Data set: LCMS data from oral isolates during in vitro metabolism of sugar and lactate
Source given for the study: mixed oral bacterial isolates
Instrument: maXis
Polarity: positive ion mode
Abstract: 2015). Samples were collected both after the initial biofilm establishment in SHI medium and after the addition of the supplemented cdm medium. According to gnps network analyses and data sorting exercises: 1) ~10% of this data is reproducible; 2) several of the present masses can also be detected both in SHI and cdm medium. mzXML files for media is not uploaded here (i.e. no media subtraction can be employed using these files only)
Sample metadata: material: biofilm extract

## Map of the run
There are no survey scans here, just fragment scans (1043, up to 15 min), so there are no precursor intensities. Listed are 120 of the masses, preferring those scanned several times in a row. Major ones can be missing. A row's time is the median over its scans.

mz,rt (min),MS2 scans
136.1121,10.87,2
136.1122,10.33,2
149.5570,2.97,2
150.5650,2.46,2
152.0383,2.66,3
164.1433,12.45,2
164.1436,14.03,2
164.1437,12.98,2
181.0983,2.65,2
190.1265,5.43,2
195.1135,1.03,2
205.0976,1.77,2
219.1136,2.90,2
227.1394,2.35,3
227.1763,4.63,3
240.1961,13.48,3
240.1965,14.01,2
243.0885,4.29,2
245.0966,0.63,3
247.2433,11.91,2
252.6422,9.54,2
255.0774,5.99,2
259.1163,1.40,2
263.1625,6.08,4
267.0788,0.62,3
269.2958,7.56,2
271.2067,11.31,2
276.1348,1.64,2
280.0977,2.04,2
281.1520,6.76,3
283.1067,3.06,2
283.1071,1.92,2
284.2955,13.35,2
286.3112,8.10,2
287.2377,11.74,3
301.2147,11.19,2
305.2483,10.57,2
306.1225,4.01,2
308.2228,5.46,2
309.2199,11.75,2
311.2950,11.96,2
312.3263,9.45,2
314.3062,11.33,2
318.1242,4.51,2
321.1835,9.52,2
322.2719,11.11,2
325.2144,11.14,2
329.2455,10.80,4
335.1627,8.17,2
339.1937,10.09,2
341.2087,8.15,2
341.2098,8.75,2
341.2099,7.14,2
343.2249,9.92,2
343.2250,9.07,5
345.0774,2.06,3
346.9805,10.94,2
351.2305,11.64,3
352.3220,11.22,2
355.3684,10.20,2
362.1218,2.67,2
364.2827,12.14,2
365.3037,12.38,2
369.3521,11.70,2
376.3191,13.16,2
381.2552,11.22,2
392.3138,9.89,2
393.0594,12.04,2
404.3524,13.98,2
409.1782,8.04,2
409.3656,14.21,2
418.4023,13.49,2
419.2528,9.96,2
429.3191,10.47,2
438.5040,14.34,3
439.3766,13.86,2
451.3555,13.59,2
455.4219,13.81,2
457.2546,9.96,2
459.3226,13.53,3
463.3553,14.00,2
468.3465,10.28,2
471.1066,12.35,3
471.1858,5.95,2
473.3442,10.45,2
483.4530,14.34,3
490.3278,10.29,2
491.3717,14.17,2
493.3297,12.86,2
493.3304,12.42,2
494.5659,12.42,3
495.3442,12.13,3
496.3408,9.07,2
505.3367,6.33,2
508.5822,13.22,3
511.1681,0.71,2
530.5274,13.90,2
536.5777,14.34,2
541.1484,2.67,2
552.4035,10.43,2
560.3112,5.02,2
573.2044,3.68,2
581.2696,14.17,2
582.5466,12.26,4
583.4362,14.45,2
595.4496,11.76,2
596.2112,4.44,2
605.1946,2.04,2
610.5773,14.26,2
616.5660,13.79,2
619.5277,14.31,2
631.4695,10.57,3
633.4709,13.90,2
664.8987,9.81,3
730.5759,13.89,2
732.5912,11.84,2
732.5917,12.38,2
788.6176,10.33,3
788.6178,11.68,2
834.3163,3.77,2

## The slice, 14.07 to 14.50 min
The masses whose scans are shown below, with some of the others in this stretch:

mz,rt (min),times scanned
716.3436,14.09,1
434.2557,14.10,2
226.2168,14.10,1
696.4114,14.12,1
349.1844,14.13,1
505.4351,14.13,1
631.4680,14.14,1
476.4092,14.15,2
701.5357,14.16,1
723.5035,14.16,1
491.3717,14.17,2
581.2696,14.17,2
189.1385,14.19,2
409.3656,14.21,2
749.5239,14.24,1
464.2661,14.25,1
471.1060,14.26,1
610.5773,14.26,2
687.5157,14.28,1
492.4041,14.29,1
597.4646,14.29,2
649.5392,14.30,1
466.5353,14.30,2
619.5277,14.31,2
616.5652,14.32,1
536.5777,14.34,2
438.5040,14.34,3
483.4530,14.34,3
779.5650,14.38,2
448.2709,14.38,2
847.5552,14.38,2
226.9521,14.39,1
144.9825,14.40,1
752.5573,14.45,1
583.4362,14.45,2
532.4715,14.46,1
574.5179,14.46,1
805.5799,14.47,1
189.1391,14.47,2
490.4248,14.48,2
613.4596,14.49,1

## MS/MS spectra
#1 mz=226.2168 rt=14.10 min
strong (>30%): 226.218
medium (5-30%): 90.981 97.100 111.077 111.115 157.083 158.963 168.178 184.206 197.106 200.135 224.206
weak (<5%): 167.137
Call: Tentative composition C14H28NO+. This scan alone may not settle the call.

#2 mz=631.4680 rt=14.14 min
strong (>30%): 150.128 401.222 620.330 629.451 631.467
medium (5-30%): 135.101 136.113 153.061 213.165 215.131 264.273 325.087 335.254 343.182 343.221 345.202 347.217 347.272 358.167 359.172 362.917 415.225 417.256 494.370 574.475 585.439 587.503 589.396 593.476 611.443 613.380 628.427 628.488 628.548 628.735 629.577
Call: Fragments with one fitting formula: 150.128 C10H16N+, 136.113 C9H14N+.

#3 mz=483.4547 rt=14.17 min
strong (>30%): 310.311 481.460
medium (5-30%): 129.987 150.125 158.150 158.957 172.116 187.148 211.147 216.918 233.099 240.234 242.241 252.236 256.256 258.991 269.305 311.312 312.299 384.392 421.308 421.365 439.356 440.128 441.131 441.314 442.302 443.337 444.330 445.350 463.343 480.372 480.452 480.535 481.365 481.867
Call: Ion C29H59N2O3+, likely [M+H]+ of C29H58N2O3; structure open. This scan alone may not settle the call. (p = 0.76).
Peaks:
  187.148: C14H19+
  211.147: C16H19+
  240.234: C15H30NO+
  310.311: C20H40NO+

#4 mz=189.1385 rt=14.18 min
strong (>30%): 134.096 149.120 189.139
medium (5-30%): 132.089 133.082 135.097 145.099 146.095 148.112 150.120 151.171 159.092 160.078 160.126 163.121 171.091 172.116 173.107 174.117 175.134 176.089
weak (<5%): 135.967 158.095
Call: Tentative composition C12H17N2+. (p = 0.68).
Peaks:
  134.096: C9H12N+
  146.095: C10H12N+
  148.112: C10H14N+
  158.095: C11H12N+
  159.092: C10H11N2+
  163.121: C10H15N2+
  173.107: C11H13N2+
  189.139: C12H17N2+ precursor
Ranked candidates for C12H16N2 [M+H]+:
  2-[4-(dimethylamino)-3,5-dimethylphenyl]acetonitrile, Cc1cc(CC#N)cc(C)c1N(C)C 9%
  2-[2-(dimethylamino)-4,5-dimethylphenyl]acetonitrile, Cc1cc(CC#N)c(N(C)C)cc1C 6%
  not listed 85%

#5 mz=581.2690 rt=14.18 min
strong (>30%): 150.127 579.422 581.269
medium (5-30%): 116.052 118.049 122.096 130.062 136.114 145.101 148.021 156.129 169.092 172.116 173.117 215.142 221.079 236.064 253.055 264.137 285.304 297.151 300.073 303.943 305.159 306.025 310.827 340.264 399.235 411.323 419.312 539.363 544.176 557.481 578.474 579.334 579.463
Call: Fragments with one fitting formula: 136.114 C9H14N+, 118.049 C4H8NO3+.

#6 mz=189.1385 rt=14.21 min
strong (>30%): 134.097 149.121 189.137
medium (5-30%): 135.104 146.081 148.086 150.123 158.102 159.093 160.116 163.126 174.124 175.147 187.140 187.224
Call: Composition C12H17N2+; not identified further. This scan alone may not settle the call.

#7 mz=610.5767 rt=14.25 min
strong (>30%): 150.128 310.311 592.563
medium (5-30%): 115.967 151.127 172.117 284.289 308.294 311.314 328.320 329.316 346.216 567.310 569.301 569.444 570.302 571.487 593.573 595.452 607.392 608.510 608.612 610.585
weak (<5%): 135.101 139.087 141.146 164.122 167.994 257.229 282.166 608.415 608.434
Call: Ion C38H76NO4+, likely [M+H]+ of C38H75NO4; structure open. (p = 0.91).
Peaks:
  135.101: C6H15O3+
  150.128: C10H16N+
  308.294: C20H38NO+
  310.311: C20H40NO+
  328.320: C20H42NO2+
  329.316: C24H41+
  592.563: C38H74NO3+

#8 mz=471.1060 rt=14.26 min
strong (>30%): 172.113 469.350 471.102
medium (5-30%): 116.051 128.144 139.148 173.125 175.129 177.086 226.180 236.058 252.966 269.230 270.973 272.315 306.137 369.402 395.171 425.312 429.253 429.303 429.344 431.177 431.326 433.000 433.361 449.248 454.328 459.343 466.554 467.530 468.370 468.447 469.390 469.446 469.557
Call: Fragments with one fitting formula: 139.148 C10H19+, 128.144 C8H18N+.

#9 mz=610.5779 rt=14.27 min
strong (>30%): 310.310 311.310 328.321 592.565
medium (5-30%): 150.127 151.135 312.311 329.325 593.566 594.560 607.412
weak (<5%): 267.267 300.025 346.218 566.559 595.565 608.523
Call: Ion C38H76NO4+, likely [M+H]+ of C38H75NO4; structure open. (p = 0.94).
Peaks:
  150.127: C10H16N+
  267.267: C18H35O+
  310.310: C20H40NO+
  328.321: C20H42NO2+
  592.565: C38H74NO3+

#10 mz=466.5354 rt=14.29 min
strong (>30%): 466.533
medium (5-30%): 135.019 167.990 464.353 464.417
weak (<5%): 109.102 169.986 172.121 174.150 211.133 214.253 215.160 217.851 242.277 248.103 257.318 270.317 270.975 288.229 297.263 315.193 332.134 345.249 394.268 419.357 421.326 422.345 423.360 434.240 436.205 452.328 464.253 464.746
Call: Tentative composition C32H68N+. This scan alone may not settle the call.

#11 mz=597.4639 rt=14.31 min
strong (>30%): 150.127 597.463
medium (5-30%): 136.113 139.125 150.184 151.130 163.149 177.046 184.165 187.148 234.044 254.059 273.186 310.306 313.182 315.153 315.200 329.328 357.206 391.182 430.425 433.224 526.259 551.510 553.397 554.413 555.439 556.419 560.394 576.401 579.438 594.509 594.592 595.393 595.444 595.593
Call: Fragments with one fitting formula: 163.149 C12H19+, 136.113 C9H14N+.

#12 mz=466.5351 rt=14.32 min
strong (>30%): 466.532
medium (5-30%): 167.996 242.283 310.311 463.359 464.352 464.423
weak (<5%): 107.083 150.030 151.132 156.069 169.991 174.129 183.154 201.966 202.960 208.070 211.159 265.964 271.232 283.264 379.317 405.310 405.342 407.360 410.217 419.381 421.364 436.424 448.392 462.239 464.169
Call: Tentative composition C32H68N+. This scan alone may not settle the call.

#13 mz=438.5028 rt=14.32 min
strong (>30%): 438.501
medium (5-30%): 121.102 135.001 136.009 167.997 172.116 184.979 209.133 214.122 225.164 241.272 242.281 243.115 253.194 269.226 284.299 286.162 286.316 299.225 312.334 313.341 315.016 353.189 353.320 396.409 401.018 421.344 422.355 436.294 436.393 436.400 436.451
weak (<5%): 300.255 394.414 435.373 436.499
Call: Tentative composition C30H64N+. This scan alone may not settle the call.

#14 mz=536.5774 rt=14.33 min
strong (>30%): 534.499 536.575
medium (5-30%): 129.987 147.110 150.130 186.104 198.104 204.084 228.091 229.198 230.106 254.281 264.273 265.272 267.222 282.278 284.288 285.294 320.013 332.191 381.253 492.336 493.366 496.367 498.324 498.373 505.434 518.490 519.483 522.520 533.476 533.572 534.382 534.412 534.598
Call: Tentative composition C36H74NO+. This scan alone may not settle the call. Much of the strong signal is not assigned to this ion.

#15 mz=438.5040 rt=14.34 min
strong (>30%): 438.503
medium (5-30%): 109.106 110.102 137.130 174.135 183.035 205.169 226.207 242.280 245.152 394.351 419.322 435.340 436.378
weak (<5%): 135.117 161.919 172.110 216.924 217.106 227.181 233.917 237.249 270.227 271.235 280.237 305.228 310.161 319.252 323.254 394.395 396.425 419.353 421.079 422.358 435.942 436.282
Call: Tentative composition C30H64N+. This scan alone may not settle the call.

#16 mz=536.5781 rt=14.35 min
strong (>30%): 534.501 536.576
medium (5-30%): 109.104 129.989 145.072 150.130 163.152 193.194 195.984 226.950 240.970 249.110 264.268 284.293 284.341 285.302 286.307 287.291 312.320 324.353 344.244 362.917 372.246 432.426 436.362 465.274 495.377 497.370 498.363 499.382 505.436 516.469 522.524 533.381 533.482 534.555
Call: Tentative composition C36H74NO+. This scan alone may not settle the call.

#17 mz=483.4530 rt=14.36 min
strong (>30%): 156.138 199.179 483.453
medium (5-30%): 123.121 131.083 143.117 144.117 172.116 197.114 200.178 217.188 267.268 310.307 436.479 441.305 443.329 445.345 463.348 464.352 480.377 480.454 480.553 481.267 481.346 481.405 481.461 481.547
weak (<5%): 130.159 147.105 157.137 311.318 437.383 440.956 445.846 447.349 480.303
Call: Ion C29H59N2O3+, likely [M+H]+ of C29H58N2O3; structure open. This scan alone may not settle the call. (p = 0.92).
Peaks:
  130.159: C8H20N+
  131.083: C5H11N2O2+
  143.117: C7H15N2O+
  156.138: C9H18NO+
  199.179: C11H23N2O+
  217.188: C11H25N2O2+
  267.268: C18H35O+
  310.307: C20H40NO+
  483.453: C29H59N2O3+ precursor

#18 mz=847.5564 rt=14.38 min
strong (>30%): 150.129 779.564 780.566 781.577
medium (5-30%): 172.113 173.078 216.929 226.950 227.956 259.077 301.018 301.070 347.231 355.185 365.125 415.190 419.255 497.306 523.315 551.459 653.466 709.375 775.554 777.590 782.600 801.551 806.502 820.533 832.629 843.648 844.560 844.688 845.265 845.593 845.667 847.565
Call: Neutral losses: CH2O2 to 801.551. Fragments with one fitting formula: 150.129 C10H16N+.

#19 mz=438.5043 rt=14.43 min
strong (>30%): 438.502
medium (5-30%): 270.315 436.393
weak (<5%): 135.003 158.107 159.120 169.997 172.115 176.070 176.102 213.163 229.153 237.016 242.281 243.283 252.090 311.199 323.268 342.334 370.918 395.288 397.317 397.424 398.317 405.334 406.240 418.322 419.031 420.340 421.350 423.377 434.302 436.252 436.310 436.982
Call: Tentative composition C30H64N+. This scan alone may not settle the call.

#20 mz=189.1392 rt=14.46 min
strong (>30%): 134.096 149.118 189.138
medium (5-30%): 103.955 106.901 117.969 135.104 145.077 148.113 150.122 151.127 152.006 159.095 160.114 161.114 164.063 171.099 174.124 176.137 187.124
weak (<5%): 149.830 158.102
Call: Composition C12H17N2+; not identified further. This scan alone may not settle the call. (p = 0.97).
Peaks:
  134.096: C9H12N+
  145.077: C9H9N2+
  148.113: C10H14N+
  189.138: C12H17N2+ precursor

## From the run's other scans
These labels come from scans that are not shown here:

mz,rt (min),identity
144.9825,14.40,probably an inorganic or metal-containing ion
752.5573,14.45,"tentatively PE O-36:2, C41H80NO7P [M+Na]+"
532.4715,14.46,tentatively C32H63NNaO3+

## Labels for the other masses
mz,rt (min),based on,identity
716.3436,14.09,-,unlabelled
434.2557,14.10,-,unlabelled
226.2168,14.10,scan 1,tentatively C14H28NO+
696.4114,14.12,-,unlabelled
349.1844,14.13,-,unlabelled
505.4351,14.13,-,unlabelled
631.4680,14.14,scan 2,unlabelled
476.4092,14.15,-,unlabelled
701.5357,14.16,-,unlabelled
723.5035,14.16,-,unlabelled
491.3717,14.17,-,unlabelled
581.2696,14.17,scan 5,unlabelled
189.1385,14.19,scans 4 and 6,tentatively C12H17N2+
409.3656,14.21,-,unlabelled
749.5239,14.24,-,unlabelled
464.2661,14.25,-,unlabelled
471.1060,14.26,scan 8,unlabelled
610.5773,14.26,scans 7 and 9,probably C38H75NO4 [M+H]+
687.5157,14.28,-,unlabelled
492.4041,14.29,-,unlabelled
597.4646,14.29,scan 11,unlabelled
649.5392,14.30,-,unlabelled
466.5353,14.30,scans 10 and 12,tentatively C32H68N+
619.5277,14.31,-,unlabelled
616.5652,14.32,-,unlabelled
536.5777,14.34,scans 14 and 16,tentatively C36H74NO+ (the spectrum may be mixed)
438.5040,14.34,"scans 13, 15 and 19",tentatively C30H64N+
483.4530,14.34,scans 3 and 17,probably C29H58N2O3 [M+H]+
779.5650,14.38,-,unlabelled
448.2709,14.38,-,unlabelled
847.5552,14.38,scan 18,unlabelled
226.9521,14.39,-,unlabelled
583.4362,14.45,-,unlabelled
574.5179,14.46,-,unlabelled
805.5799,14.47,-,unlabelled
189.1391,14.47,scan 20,probably C12H17N2+
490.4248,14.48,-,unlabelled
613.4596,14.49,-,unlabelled